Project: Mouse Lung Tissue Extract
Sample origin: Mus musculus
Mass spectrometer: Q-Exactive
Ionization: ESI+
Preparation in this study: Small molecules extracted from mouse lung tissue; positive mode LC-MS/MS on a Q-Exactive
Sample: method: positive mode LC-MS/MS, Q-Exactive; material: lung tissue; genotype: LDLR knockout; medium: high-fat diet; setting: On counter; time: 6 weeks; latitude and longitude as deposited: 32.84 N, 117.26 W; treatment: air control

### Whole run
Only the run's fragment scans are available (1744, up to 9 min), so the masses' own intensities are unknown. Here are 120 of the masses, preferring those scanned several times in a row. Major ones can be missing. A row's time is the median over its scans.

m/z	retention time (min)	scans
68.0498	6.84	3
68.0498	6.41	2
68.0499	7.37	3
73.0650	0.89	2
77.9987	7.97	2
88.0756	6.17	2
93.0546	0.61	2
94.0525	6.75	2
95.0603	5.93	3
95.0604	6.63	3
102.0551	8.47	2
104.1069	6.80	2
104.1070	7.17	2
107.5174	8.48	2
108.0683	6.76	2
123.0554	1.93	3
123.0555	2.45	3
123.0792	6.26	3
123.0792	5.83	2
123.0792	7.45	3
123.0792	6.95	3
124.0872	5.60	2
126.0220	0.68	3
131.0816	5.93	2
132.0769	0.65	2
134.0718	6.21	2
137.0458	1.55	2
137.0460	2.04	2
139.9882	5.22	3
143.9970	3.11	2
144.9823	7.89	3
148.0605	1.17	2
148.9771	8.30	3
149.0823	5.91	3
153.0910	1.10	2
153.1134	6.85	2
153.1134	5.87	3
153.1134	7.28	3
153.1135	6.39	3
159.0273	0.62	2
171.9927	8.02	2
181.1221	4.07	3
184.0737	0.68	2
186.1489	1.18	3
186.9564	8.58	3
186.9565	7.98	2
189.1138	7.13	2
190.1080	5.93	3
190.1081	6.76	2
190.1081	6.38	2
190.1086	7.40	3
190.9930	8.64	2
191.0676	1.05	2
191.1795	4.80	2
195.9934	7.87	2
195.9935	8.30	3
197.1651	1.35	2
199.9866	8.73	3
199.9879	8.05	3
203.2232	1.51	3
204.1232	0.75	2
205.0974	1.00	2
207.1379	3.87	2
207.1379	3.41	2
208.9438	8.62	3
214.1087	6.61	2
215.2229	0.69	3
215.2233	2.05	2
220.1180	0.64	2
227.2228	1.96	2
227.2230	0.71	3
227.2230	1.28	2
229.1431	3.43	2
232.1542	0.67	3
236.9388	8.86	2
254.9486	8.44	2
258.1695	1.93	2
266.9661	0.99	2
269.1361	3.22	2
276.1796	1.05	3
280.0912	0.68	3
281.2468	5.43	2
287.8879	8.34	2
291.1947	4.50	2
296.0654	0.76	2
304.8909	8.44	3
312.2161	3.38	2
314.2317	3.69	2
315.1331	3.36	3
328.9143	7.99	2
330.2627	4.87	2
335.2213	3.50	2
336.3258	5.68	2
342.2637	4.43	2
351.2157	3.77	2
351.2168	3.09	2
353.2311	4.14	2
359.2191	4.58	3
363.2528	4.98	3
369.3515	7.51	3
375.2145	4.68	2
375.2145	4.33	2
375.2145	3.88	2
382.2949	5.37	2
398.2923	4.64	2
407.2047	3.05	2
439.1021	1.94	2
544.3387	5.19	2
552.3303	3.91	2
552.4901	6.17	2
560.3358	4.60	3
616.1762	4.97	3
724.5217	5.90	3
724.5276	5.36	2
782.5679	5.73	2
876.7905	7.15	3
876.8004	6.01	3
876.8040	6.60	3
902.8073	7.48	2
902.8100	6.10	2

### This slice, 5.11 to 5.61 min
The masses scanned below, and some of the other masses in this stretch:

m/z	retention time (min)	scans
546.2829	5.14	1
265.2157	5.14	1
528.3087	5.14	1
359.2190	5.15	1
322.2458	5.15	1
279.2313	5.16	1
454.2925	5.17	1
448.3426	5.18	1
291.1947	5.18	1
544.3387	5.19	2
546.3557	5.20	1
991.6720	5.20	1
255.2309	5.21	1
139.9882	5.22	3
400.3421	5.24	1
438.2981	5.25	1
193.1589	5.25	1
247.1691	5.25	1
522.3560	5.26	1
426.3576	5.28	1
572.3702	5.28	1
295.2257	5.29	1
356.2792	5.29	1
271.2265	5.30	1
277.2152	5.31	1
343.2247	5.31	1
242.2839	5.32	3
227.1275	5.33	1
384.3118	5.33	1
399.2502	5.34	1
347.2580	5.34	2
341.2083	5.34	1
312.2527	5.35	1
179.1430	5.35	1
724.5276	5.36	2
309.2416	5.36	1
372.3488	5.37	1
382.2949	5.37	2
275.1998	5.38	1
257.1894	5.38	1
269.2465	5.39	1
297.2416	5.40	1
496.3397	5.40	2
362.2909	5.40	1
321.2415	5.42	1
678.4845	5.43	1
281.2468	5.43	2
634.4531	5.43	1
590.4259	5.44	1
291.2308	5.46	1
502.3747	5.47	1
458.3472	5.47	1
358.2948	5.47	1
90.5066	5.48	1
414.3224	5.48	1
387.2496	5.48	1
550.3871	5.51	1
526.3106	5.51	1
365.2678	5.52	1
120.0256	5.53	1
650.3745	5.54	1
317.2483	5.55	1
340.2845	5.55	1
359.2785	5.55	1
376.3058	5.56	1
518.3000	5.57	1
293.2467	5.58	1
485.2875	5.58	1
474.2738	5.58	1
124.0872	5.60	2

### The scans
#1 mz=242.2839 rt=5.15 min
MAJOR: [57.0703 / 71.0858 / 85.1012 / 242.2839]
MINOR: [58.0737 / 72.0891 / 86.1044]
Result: Composition C16H36N+; not identified further. Likely class: Organonitrogen compounds.
Peak formulas, by exact mass:
- 57.0703 = C4H9+
- 71.0858 = C5H11+
- 85.1012 = C6H13+
- 242.2839 = C16H36N+ precursor

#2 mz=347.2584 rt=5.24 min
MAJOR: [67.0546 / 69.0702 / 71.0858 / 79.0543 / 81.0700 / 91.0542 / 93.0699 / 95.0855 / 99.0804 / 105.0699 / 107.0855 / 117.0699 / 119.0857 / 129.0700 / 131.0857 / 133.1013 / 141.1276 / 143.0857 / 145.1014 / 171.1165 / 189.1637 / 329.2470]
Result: Composition C22H35O3+; not identified further.
Peak formulas, by exact mass:
- 67.0546 = C5H7+
- 69.0702 = C5H9+
- 71.0858 = C5H11+
- 79.0543 = C6H7+
- 81.0700 = C6H9+
- 91.0542 = C7H7+
- 93.0699 = C7H9+
- 95.0855 = C7H11+
- 99.0804 = C6H11O+
- 105.0699 = C8H9+
- 107.0855 = C8H11+
- 117.0699 = C9H9+
- 119.0857 = C9H11+
- 129.0700 = C10H9+
- 131.0857 = C10H11+
- 133.1013 = C10H13+
- 141.1276 = C9H17O+
- 143.0857 = C11H11+
- 145.1014 = C11H13+
- 171.1165 = C13H15+
- 189.1637 = C14H21+
- 329.2470 = C22H33O2+ (loss of H2O)

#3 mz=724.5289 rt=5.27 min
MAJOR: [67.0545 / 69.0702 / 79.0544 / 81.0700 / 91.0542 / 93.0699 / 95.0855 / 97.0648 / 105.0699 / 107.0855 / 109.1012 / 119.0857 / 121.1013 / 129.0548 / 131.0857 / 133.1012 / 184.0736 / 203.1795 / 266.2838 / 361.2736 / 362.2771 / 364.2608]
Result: Composition C41H75NO7P+; not identified further. Likely class: Glycerophospholipids.
Peak formulas, by exact mass:
- 67.0545 = C5H7+
- 69.0702 = C5H9+
- 79.0544 = C6H7+
- 81.0700 = C6H9+
- 91.0542 = C7H7+
- 93.0699 = C7H9+
- 95.0855 = C7H11+
- 97.0648 = C6H9O+
- 105.0699 = C8H9+
- 107.0855 = C8H11+
- 109.1012 = C8H13+
- 119.0857 = C9H11+
- 121.1013 = C9H13+
- 129.0548 = C6H9O3+
- 131.0857 = C10H11+
- 133.1012 = C10H13+
- 184.0736 = C5H15NO4P+
- 203.1795 = C15H23+
- 266.2838 = C18H36N+
- 361.2736 = C23H37O3+

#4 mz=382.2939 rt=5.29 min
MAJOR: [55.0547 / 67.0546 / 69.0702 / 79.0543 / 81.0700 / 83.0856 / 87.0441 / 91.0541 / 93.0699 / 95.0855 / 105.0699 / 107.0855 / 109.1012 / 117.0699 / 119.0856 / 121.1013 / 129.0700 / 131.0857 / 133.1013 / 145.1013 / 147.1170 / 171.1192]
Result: Ion C22H40NO4+, likely [M+NH4]+ of C22H36O4; structure open.
Peak formulas, by exact mass:
- 55.0547 = C4H7+
- 67.0546 = C5H7+
- 69.0702 = C5H9+
- 79.0543 = C6H7+
- 81.0700 = C6H9+
- 83.0856 = C6H11+
- 87.0441 = C4H7O2+
- 91.0541 = C7H7+
- 93.0699 = C7H9+
- 95.0855 = C7H11+
- 105.0699 = C8H9+
- 107.0855 = C8H11+
- 109.1012 = C8H13+
- 117.0699 = C9H9+
- 119.0856 = C9H11+
- 121.1013 = C9H13+
- 129.0700 = C10H9+
- 131.0857 = C10H11+
- 133.1013 = C10H13+
- 145.1013 = C11H13+
- 147.1170 = C11H15+

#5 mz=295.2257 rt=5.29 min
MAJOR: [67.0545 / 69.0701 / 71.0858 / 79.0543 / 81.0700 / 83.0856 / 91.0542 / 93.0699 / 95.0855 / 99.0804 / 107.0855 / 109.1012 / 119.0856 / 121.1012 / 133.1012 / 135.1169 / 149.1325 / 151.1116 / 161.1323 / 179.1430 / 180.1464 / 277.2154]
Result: Lipid FA 18:3;O (C18H30O3, [M+H]+), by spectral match. Compound class: fatty acid.
Peak formulas, by exact mass:
- 67.0545 = C5H7+
- 69.0701 = C5H9+
- 71.0858 = C5H11+
- 79.0543 = C6H7+
- 81.0700 = C6H9+
- 83.0856 = C6H11+
- 91.0542 = C7H7+
- 93.0699 = C7H9+
- 95.0855 = C7H11+
- 99.0804 = C6H11O+
- 107.0855 = C8H11+
- 109.1012 = C8H13+
- 119.0856 = C9H11+
- 121.1012 = C9H13+
- 133.1012 = C10H13+
- 135.1169 = C10H15+
- 149.1325 = C11H17+
- 151.1116 = C10H15O+
- 161.1323 = C12H17+
- 179.1430 = C12H19O+
- 277.2154 = C18H29O2+ (loss of H2O)

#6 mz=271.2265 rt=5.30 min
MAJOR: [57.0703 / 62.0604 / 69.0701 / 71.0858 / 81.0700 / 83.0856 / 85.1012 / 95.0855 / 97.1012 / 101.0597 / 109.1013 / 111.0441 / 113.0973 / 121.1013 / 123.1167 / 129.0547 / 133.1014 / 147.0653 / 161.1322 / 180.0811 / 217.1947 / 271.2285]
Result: Composition C16H31O3+; not identified further.
Peak formulas, by exact mass:
- 57.0703 = C4H9+
- 69.0701 = C5H9+
- 71.0858 = C5H11+
- 81.0700 = C6H9+
- 83.0856 = C6H11+
- 85.1012 = C6H13+
- 95.0855 = C7H11+
- 97.1012 = C7H13+
- 101.0597 = C5H9O2+
- 109.1013 = C8H13+
- 111.0441 = C6H7O2+
- 113.0973 = C7H13O+
- 121.1013 = C9H13+
- 123.1167 = C9H15+
- 129.0547 = C6H9O3+
- 133.1014 = C10H13+
- 217.1947 = C16H25+ (loss of 3 H2O)
- 271.2285 = C16H31O3+ precursor

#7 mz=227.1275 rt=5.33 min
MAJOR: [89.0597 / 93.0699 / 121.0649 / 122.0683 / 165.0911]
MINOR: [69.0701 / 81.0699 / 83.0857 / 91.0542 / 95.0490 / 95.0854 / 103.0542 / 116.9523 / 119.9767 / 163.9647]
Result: Ion C12H19O4+, likely [M+H]+ of C12H18O4; structure open.
Chance of each structure for C12H18O4 [M+H]+:
- 47% 2-[2-(2-phenoxyethoxy)ethoxy]ethanol, OCCOCCOCCOc1ccccc1
- 53% not listed
Peak formulas, by exact mass:
- 81.0699 = C6H9+
- 83.0857 = C6H11+
- 89.0597 = C4H9O2+
- 91.0542 = C7H7+
- 93.0699 = C7H9+
- 95.0490 = C6H7O+
- 103.0542 = C8H7+
- 121.0649 = C8H9O+
- 165.0911 = C10H13O2+ (loss of C2H6O2)

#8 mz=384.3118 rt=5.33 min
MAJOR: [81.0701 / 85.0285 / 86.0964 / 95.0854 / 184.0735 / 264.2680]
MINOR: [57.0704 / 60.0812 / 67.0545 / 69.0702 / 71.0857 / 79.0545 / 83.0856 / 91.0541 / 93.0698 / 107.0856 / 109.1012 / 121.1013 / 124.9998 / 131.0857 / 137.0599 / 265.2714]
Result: Fragments with one fitting formula: 131.0857 C10H11+, 121.1013 C9H13+, 109.1012 C8H13+, 107.0856 C8H11+, 95.0854 C7H11+, 93.0698 C7H9+, 91.0541 C7H7+, 86.0964 C5H12N+, 85.0285 C4H5O2+, 83.0856 C6H11+, 81.0701 C6H9+, 79.0545 C6H7+, 71.0857 C5H11+, 69.0702 C5H9+, 67.0545 C5H7+, 60.0812 C3H10N+, 57.0704 C4H9+.

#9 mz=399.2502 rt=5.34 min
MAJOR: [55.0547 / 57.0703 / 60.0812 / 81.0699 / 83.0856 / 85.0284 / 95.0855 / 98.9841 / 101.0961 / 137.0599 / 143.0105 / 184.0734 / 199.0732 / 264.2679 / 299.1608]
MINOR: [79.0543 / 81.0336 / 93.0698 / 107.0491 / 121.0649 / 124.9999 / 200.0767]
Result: C19H32N6NaO2+ fits the precursor's mass; [M+Na]+ of C19H32N6O2. Structure not assigned.
Peak formulas, by exact mass:
- 55.0547 = C4H7+
- 57.0703 = C4H9+
- 60.0812 = C3H10N+
- 79.0543 = C6H7+
- 81.0336 = C5H5O+
- 81.0699 = C6H9+
- 83.0856 = C6H11+
- 85.0284 = C4H5O2+
- 93.0698 = C7H9+
- 95.0855 = C7H11+
- 101.0961 = C6H13O+
- 107.0491 = C7H7O+
- 121.0649 = C8H9O+
- 137.0599 = C8H9O2+
- 143.0105 = C7H4NaO2+

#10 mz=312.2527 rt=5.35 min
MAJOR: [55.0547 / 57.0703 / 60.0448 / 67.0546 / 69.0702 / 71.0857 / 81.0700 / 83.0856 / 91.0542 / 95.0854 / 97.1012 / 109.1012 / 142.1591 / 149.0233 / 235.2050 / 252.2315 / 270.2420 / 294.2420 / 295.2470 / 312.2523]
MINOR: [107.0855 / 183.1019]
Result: Appears at about the same time as scan 5, and together they fit one molecule, C18H30O3, as [M+H]+ there and [M+NH4]+ here. The ion is then C18H34NO3+.
Peak formulas, by exact mass:
- 55.0547 = C4H7+
- 57.0703 = C4H9+
- 60.0448 = C2H6NO+
- 67.0546 = C5H7+
- 69.0702 = C5H9+
- 71.0857 = C5H11+
- 81.0700 = C6H9+
- 83.0856 = C6H11+
- 91.0542 = C7H7+
- 95.0854 = C7H11+
- 97.1012 = C7H13+
- 107.0855 = C8H11+
- 109.1012 = C8H13+
- 142.1591 = C9H20N+
- 183.1019 = C10H15O3+
- 235.2050 = C16H27O+ (loss of C2H7NO2)
- 252.2315 = C16H30NO+ (loss of C2H4O2)
- 270.2420 = C16H32NO2+ (loss of C2H2O)
- 294.2420 = C18H32NO2+ (loss of H2O)
- 312.2523 = C18H34NO3+ precursor

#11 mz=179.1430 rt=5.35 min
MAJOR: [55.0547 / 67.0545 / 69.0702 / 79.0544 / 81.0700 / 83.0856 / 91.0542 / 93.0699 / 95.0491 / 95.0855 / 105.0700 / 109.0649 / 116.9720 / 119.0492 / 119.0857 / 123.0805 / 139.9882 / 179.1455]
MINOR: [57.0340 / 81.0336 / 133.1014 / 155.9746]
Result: Composition C12H19O+; not identified further.
Peak formulas, by exact mass:
- 55.0547 = C4H7+
- 57.0340 = C3H5O+
- 67.0545 = C5H7+
- 69.0702 = C5H9+
- 79.0544 = C6H7+
- 81.0336 = C5H5O+ (loss of C7H14)
- 81.0700 = C6H9+ (loss of C6H10O)
- 83.0856 = C6H11+ (loss of C6H8O)
- 91.0542 = C7H7+ (loss of C5H12O)
- 93.0699 = C7H9+ (loss of C5H10O)
- 95.0491 = C6H7O+ (loss of C6H12)
- 95.0855 = C7H11+ (loss of C5H8O)
- 105.0700 = C8H9+ (loss of C4H10O)
- 109.0649 = C7H9O+ (loss of C5H10)
- 119.0857 = C9H11+ (loss of C3H8O)
- 123.0805 = C8H11O+ (loss of C4H8)
- 133.1014 = C10H13+ (loss of C2H6O)

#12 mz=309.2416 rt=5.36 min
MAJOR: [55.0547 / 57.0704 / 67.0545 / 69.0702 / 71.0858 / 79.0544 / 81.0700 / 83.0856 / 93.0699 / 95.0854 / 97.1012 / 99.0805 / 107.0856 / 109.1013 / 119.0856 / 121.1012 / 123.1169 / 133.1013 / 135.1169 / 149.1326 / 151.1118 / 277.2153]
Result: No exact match. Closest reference: FA 18:2;O ([M+H]+ 297.2424), shifted by +12.0000 (+C). Ion C19H33O3+, neutral C19H32O3. The scaffold is a hypothesis.
Peak formulas, by exact mass:
- 55.0547 = C4H7+
- 57.0704 = C4H9+
- 67.0545 = C5H7+
- 69.0702 = C5H9+
- 71.0858 = C5H11+
- 79.0544 = C6H7+
- 81.0700 = C6H9+
- 83.0856 = C6H11+
- 93.0699 = C7H9+
- 95.0854 = C7H11+
- 97.1012 = C7H13+
- 99.0805 = C6H11O+
- 107.0856 = C8H11+
- 109.1013 = C8H13+
- 119.0856 = C9H11+
- 121.1012 = C9H13+
- 123.1169 = C9H15+
- 133.1013 = C10H13+
- 135.1169 = C10H15+
- 149.1326 = C11H17+
- 151.1118 = C10H15O+

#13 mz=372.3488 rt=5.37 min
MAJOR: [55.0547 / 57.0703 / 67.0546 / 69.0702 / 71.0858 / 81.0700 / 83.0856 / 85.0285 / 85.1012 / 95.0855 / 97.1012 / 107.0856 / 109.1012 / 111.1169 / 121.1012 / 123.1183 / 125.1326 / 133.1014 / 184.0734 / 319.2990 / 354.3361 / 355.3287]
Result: Candidate ion formulas, none certain: C22H46NO3+ 0.80. If right, neutral C22H45NO3, [M+H]+. If C22H46NO3+: peaks explained: 354.3361 C22H44NO2+, 319.2990 C22H39O+, 133.1014 C10H13+, 125.1326 C9H17+, 121.1012 C9H13+, 111.1169 C8H15+, 109.1012 C8H13+, 107.0856 C8H11+, 97.1012 C7H13+, 95.0855 C7H11+, 85.1012 C6H13+, 85.0285 C4H5O2+, 83.0856 C6H11+, 81.0700 C6H9+, 71.0858 C5H11+, 69.0702 C5H9+, 67.0546 C5H7+, 57.0703 C4H9+, 55.0547 C4H7+.

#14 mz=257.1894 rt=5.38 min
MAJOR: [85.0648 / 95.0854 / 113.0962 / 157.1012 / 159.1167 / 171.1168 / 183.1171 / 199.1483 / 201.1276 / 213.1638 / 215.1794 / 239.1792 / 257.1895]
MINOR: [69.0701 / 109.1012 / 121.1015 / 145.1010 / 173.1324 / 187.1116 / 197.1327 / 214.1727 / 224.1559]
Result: Composition C18H25O+; not identified further. Likely class: Prenol lipids.
Peak formulas, by exact mass:
- 69.0701 = C5H9+
- 85.0648 = C5H9O+
- 95.0854 = C7H11+
- 109.1012 = C8H13+
- 113.0962 = C7H13O+
- 121.1015 = C9H13+
- 145.1010 = C11H13+
- 157.1012 = C12H13+
- 159.1167 = C12H15+ (loss of C6H10O)
- 171.1168 = C13H15+ (loss of C5H10O)
- 173.1324 = C13H17+ (loss of C5H8O)
- 183.1171 = C14H15+ (loss of C4H10O)
- 187.1116 = C13H15O+ (loss of C5H10)
- 197.1327 = C15H17+ (loss of C3H8O)
- 199.1483 = C15H19+ (loss of C3H6O)
- 201.1276 = C14H17O+ (loss of C4H8)
- 213.1638 = C16H21+ (loss of C2H4O)
- 214.1727 = C16H22+•
- 215.1794 = C16H23+ (loss of C2H2O)
- 224.1559 = C17H20+•
- 239.1792 = C18H23+ (loss of H2O)
- 257.1895 = C18H25O+ precursor

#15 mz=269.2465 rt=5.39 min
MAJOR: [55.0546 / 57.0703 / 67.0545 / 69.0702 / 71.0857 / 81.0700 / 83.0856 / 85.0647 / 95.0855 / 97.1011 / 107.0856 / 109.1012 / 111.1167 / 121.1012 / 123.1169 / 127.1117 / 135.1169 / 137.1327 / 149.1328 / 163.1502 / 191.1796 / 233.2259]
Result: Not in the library, but it fragments like FA 18:1 offset by -14.0157 = -CH2. Ion C17H33O2+, neutral C17H32O2. Probably one CH2 fewer (demethylated form or lower homolog); the site is not known. The scaffold is a hypothesis.
Peak formulas, by exact mass:
- 55.0546 = C4H7+
- 57.0703 = C4H9+
- 67.0545 = C5H7+
- 69.0702 = C5H9+
- 71.0857 = C5H11+
- 81.0700 = C6H9+
- 83.0856 = C6H11+
- 85.0647 = C5H9O+
- 95.0855 = C7H11+
- 97.1011 = C7H13+
- 107.0856 = C8H11+
- 109.1012 = C8H13+
- 111.1167 = C8H15+
- 121.1012 = C9H13+
- 123.1169 = C9H15+
- 127.1117 = C8H15O+
- 135.1169 = C10H15+
- 137.1327 = C10H17+
- 191.1796 = C14H23+
- 233.2259 = C17H29+ (loss of 2 H2O)

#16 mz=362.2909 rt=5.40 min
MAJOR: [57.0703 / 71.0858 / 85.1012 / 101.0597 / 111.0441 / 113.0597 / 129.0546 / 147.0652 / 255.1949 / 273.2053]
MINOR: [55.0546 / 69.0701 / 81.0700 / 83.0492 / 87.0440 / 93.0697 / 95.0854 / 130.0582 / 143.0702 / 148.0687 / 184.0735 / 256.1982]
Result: Ion C19H40NO5+, likely [M+NH4]+ of C19H36O5; structure open. Likely class: Fatty Acyls.
Peak formulas, by exact mass:
- 55.0546 = C4H7+
- 57.0703 = C4H9+
- 69.0701 = C5H9+
- 71.0858 = C5H11+
- 81.0700 = C6H9+
- 83.0492 = C5H7O+
- 85.1012 = C6H13+
- 87.0440 = C4H7O2+
- 93.0697 = C7H9+
- 95.0854 = C7H11+
- 101.0597 = C5H9O2+
- 111.0441 = C6H7O2+
- 113.0597 = C6H9O2+
- 129.0546 = C6H9O3+
- 147.0652 = C6H11O4+
- 273.2053 = C15H29O4+ (loss of C4H11NO)

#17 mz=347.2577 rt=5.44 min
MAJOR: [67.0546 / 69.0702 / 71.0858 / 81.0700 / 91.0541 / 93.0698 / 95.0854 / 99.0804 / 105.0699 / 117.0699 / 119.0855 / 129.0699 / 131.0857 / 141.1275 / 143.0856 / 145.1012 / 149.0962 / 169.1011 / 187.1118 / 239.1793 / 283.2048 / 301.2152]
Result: Composition C22H35O3+; not identified further.
Peak formulas, by exact mass:
- 67.0546 = C5H7+
- 69.0702 = C5H9+
- 71.0858 = C5H11+
- 81.0700 = C6H9+
- 91.0541 = C7H7+
- 93.0698 = C7H9+
- 95.0854 = C7H11+
- 99.0804 = C6H11O+
- 105.0699 = C8H9+
- 117.0699 = C9H9+
- 119.0855 = C9H11+
- 129.0699 = C10H9+
- 131.0857 = C10H11+
- 141.1275 = C9H17O+
- 143.0856 = C11H11+
- 145.1012 = C11H13+
- 149.0962 = C10H13O+
- 169.1011 = C13H13+
- 187.1118 = C13H15O+
- 283.2048 = C20H27O+
- 301.2152 = C20H29O2+ (loss of C2H6O)

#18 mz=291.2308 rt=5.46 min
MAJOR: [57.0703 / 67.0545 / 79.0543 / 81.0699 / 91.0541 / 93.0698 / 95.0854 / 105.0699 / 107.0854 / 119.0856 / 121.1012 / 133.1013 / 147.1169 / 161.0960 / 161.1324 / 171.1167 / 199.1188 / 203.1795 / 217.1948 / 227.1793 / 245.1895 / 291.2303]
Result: Composition C19H31O2+; not identified further.
Peak formulas, by exact mass:
- 57.0703 = C4H9+
- 67.0545 = C5H7+
- 79.0543 = C6H7+
- 81.0699 = C6H9+
- 91.0541 = C7H7+
- 93.0698 = C7H9+
- 95.0854 = C7H11+
- 105.0699 = C8H9+
- 107.0854 = C8H11+
- 119.0856 = C9H11+
- 121.1012 = C9H13+
- 133.1013 = C10H13+
- 147.1169 = C11H15+
- 161.0960 = C11H13O+
- 161.1324 = C12H17+
- 203.1795 = C15H23+ (loss of C4H8O2)
- 217.1948 = C16H25+ (loss of C3H6O2)
- 227.1793 = C17H23+
- 245.1895 = C17H25O+ (loss of C2H6O)
- 291.2303 = C19H31O2+ precursor

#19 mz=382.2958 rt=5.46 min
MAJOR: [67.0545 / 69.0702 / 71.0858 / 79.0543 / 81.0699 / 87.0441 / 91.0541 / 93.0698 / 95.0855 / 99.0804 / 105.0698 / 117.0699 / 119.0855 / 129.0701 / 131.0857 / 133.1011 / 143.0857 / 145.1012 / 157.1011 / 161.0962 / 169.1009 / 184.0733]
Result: Level 4: C22H40NO4+.
Peak formulas, by exact mass:
- 67.0545 = C5H7+
- 69.0702 = C5H9+
- 71.0858 = C5H11+
- 79.0543 = C6H7+
- 81.0699 = C6H9+
- 87.0441 = C4H7O2+
- 91.0541 = C7H7+
- 93.0698 = C7H9+
- 95.0855 = C7H11+
- 99.0804 = C6H11O+
- 105.0698 = C8H9+
- 117.0699 = C9H9+
- 119.0855 = C9H11+
- 129.0701 = C10H9+
- 131.0857 = C10H11+
- 133.1011 = C10H13+
- 143.0857 = C11H11+
- 145.1012 = C11H13+
- 157.1011 = C12H13+
- 161.0962 = C11H13O+
- 169.1009 = C13H13+

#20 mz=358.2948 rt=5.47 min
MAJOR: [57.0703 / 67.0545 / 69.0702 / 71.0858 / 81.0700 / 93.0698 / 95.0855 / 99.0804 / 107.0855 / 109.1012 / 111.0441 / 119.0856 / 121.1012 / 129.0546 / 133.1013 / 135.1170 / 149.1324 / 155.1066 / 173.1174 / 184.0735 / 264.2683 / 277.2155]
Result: Fragments with one fitting formula: 149.1324 C11H17+, 135.1170 C10H15+, 133.1013 C10H13+, 121.1012 C9H13+, 119.0856 C9H11+, 109.1012 C8H13+, 107.0855 C8H11+, 95.0855 C7H11+, 93.0698 C7H9+, 81.0700 C6H9+, 71.0858 C5H11+, 69.0702 C5H9+, 67.0545 C5H7+, 57.0703 C4H9+.

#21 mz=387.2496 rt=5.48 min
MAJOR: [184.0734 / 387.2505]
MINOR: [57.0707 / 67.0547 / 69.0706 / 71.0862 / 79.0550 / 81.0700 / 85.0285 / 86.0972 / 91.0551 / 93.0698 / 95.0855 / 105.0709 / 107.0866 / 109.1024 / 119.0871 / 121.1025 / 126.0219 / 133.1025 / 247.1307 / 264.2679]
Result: Fragments with one fitting formula: 121.1025 C9H13+, 109.1024 C8H13+, 107.0866 C8H11+, 105.0709 C8H9+, 95.0855 C7H11+, 93.0698 C7H9+, 91.0551 C7H7+, 86.0972 C5H12N+, 85.0285 C4H5O2+, 81.0700 C6H9+, 79.0550 C6H7+, 71.0862 C5H11+, 69.0706 C5H9+, 67.0547 C5H7+, 57.0707 C4H9+.

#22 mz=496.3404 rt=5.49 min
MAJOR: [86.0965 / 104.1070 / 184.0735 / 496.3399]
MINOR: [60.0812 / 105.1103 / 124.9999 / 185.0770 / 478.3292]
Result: Fragments are those of a lysophosphatidylcholine. Mass fits LPC 16:0, C24H50NO7P, as [M+H]+.
Peak formulas, by exact mass:
- 86.0965 = C5H12N+
- 104.1070 = C5H14NO+
- 124.9999 = C2H6O4P+
- 184.0735 = C5H15NO4P+
- 478.3292 = C24H49NO6P+ (loss of H2O)
- 496.3399 = C24H51NO7P+ precursor

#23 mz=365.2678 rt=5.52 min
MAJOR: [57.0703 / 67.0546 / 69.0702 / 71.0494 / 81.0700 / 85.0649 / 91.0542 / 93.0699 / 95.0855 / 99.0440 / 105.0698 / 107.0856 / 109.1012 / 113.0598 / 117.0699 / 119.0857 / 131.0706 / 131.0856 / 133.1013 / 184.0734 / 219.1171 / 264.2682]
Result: Fragments with one fitting formula: 133.1013 C10H13+, 131.0856 C10H11+, 119.0857 C9H11+, 117.0699 C9H9+, 109.1012 C8H13+, 107.0856 C8H11+, 105.0698 C8H9+, 95.0855 C7H11+, 93.0699 C7H9+, 91.0542 C7H7+, 81.0700 C6H9+, 69.0702 C5H9+, 67.0546 C5H7+, 57.0703 C4H9+.

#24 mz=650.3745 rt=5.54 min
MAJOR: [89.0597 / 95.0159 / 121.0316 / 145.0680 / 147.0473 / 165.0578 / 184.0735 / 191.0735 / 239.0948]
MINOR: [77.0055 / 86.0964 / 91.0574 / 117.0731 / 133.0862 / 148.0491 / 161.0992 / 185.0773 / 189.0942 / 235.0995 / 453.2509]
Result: Fragments with one fitting formula: 89.0597 C4H9O2+, 86.0964 C5H12N+.

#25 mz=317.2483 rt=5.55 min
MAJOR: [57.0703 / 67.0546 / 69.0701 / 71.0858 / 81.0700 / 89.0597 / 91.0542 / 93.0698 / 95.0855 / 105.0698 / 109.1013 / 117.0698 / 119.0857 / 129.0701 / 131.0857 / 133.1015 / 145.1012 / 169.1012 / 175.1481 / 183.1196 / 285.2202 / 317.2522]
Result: Fragments with one fitting formula: 145.1012 C11H13+, 133.1015 C10H13+, 131.0857 C10H11+, 129.0701 C10H9+, 119.0857 C9H11+, 117.0698 C9H9+, 109.1013 C8H13+, 105.0698 C8H9+, 95.0855 C7H11+, 93.0698 C7H9+, 91.0542 C7H7+, 89.0597 C4H9O2+, 81.0700 C6H9+, 71.0858 C5H11+, 69.0701 C5H9+, 67.0546 C5H7+, 57.0703 C4H9+.

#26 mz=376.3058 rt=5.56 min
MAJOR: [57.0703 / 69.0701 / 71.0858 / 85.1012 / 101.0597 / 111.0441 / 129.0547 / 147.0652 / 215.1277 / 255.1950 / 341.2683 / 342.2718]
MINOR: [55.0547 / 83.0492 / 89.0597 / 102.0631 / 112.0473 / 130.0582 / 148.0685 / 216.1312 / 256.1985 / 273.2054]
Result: Ion C20H42NO5+, likely [M+NH4]+ of C20H38O5; structure open. Likely class: Fatty Acyls.
Peak formulas, by exact mass:
- 55.0547 = C4H7+
- 57.0703 = C4H9+
- 69.0701 = C5H9+
- 71.0858 = C5H11+
- 83.0492 = C5H7O+
- 85.1012 = C6H13+
- 101.0597 = C5H9O2+
- 111.0441 = C6H7O2+
- 129.0547 = C6H9O3+
- 147.0652 = C6H11O4+
- 273.2054 = C15H29O4+
- 341.2683 = C20H37O4+ (loss of H2O + NH3)

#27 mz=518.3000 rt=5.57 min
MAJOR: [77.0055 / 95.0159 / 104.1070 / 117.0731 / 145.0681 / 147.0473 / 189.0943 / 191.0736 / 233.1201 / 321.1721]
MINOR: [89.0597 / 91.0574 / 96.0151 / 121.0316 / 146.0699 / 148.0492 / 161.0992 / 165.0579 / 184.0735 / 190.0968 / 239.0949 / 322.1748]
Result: Fragments with one fitting formula: 104.1070 C5H14NO+, 89.0597 C4H9O2+.

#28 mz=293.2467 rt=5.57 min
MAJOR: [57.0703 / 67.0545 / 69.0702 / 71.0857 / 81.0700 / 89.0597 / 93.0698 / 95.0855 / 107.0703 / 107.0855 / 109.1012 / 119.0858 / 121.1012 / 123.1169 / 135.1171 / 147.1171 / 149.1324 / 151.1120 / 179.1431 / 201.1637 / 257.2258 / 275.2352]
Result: Tentatively the lipid FA 18:3 methyl ester (C19H32O2, [M+H]+).
Peak formulas, by exact mass:
- 57.0703 = C4H9+
- 67.0545 = C5H7+
- 69.0702 = C5H9+
- 71.0857 = C5H11+
- 81.0700 = C6H9+
- 93.0698 = C7H9+
- 95.0855 = C7H11+
- 107.0855 = C8H11+
- 109.1012 = C8H13+
- 119.0858 = C9H11+
- 121.1012 = C9H13+
- 123.1169 = C9H15+
- 135.1171 = C10H15+
- 147.1171 = C11H15+
- 149.1324 = C11H17+
- 151.1120 = C10H15O+
- 179.1431 = C12H19O+
- 257.2258 = C19H29+ (loss of 2 H2O)
- 275.2352 = C19H31O+ (loss of H2O)

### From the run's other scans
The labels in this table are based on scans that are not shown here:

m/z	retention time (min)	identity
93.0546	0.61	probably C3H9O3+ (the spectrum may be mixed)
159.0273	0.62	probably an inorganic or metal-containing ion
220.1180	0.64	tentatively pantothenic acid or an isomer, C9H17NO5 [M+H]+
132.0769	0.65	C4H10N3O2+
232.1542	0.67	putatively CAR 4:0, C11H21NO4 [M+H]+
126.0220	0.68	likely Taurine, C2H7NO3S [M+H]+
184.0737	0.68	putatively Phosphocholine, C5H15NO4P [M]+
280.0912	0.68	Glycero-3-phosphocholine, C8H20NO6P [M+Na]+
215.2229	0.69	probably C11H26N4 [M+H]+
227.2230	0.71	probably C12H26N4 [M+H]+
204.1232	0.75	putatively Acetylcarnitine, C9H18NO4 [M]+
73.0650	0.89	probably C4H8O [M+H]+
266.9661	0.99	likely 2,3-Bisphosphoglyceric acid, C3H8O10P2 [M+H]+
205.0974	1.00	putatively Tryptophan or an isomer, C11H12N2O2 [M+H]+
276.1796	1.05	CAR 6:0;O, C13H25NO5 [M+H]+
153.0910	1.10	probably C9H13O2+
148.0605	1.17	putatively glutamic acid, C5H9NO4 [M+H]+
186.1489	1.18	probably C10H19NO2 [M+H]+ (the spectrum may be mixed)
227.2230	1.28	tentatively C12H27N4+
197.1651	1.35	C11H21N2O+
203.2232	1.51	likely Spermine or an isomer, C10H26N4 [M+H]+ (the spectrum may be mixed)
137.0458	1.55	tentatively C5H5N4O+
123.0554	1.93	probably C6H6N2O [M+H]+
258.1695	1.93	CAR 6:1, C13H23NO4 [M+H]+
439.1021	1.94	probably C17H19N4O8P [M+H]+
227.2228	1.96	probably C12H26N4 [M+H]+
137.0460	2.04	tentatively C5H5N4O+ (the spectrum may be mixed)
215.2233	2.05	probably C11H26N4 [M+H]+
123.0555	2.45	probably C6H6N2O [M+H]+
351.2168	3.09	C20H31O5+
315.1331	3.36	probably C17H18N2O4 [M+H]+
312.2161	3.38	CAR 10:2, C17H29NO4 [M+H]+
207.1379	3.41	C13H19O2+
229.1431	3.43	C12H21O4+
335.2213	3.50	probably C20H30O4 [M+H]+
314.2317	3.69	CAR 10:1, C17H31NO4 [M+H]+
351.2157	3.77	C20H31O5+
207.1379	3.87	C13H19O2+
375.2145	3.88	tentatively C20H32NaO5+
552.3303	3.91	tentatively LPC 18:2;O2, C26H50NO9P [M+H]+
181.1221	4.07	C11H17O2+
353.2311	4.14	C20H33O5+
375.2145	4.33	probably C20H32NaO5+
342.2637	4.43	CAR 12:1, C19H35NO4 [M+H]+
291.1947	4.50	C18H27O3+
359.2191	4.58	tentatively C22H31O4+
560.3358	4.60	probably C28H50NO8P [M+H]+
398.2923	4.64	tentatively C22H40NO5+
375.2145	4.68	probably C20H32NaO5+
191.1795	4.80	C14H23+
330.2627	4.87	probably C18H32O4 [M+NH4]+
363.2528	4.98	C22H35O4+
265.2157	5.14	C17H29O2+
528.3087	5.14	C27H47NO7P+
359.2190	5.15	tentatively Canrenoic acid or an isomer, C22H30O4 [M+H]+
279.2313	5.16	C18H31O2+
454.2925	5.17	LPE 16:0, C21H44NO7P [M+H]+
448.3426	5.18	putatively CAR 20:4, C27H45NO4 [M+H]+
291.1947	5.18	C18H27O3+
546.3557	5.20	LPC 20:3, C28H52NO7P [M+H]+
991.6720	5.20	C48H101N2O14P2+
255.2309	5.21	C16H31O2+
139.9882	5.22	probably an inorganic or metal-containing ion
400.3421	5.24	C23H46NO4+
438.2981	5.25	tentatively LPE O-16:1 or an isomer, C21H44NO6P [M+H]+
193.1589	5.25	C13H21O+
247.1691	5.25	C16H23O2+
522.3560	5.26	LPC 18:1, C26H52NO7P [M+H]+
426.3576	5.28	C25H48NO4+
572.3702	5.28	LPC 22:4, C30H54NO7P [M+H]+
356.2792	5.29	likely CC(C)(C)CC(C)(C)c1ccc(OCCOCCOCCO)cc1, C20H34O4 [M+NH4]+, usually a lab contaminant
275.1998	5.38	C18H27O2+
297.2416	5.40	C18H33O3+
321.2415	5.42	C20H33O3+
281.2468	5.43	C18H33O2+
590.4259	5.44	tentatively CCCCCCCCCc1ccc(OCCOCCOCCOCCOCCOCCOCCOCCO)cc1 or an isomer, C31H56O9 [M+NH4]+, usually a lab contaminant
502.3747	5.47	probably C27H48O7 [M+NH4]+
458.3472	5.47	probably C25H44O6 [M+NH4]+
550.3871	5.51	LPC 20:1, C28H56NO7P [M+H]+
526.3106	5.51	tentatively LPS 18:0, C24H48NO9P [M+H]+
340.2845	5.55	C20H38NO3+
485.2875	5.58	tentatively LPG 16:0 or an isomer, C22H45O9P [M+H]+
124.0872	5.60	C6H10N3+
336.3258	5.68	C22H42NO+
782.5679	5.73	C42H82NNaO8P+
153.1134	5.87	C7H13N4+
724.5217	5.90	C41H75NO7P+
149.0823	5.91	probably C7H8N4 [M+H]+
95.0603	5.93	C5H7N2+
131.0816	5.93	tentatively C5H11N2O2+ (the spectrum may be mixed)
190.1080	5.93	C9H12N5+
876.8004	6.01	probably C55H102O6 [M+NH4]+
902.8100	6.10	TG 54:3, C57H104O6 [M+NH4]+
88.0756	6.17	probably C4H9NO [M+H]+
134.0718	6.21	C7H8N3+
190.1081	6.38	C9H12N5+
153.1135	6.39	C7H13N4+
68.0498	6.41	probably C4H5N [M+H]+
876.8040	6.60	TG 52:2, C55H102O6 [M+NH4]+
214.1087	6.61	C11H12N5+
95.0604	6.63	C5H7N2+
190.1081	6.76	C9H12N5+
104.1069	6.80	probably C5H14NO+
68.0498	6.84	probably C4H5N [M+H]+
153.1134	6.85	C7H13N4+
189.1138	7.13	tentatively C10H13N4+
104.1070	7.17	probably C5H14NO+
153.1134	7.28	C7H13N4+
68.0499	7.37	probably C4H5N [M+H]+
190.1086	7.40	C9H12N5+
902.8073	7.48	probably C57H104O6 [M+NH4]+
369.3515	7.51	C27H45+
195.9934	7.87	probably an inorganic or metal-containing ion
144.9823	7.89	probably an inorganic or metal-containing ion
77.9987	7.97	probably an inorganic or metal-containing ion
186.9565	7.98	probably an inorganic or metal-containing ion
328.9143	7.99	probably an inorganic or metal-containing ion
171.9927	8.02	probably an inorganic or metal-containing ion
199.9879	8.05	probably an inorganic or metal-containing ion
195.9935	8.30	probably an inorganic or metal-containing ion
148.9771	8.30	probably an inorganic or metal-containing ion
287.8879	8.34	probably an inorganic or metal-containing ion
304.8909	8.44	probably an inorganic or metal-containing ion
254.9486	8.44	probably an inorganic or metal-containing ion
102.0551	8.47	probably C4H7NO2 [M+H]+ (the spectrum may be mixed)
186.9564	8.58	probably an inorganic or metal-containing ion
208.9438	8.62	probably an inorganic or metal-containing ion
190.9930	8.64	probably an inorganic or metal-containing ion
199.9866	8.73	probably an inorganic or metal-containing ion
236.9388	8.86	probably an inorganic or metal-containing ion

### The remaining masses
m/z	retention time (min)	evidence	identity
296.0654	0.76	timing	probably [M+K]+ of the molecule that gives 280.0912 (Glycero-3-phosphocholine)
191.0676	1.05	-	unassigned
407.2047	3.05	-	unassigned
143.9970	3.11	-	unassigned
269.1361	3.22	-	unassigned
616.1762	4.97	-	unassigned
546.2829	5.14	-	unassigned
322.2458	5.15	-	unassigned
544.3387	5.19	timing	probably [M+Na]+ of the molecule that gives 522.3560 (LPC 18:1)
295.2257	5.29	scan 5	putatively FA 18:3;O, C18H30O3 [M+H]+
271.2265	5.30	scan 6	C16H31O3+
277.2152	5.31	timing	probably [M+H-H2O]+ of the molecule that gives 295.2257 (putatively FA 18:3;O)
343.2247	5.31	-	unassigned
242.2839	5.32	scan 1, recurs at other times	C16H36N+ (perhaps background, or a peak's tail)
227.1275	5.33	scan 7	probably C12H18O4 [M+H]+
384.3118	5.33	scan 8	unassigned
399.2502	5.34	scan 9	probably C19H32N6O2 [M+Na]+
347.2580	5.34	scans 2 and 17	C22H35O3+
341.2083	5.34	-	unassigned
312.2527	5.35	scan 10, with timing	probably [M+NH4]+ of the molecule that gives 295.2257 (putatively FA 18:3;O)
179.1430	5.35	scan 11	C12H19O+
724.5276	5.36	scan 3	C41H75NO7P+
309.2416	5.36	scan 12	probably C19H32O3 [M+H]+
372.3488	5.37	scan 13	unassigned
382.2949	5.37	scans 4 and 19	probably C22H36O4 [M+NH4]+
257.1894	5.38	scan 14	C18H25O+
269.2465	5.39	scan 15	C17H33O2+
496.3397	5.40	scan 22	LPC 16:0, C24H50NO7P [M+H]+
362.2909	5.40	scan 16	probably C19H36O5 [M+NH4]+
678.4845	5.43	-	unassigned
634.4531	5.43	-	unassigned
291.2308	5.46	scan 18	C19H31O2+
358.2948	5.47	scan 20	unassigned
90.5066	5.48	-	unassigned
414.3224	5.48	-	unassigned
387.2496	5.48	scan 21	unassigned
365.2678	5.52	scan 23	unassigned
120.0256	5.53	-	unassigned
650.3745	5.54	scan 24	unassigned
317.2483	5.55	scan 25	unassigned
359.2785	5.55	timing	probably [M+H]+ of the molecule that gives 376.3058 (C20H38O5)
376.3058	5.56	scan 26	probably C20H38O5 [M+NH4]+
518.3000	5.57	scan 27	unassigned
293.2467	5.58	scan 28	tentatively FA 18:3 methyl ester, C19H32O2 [M+H]+
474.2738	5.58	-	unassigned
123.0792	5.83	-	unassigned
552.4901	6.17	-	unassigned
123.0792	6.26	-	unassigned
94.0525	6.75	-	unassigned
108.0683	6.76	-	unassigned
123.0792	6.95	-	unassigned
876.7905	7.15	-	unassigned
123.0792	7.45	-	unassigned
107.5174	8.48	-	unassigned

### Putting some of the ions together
- At 0.68 min, 2 masses probably come from one molecule, Glycero-3-phosphocholine (C8H20NO6P): 280.0912 [M+Na]+ and 296.0654 [M+K]+.
- At 5.26 min, 2 masses probably come from one molecule, LPC 18:1 (C26H52NO7P): 522.3560 [M+H]+ and 544.3387 [M+Na]+.
- At 5.29 min, 3 masses probably come from one molecule, putatively FA 18:3;O (C18H30O3): 295.2257 [M+H]+, 312.2527 [M+NH4]+ and 277.2152 [M+H-H2O]+.
- At 5.56 min, 2 masses probably come from one molecule, C20H38O5: 376.3058 [M+NH4]+ and 359.2785 [M+H]+.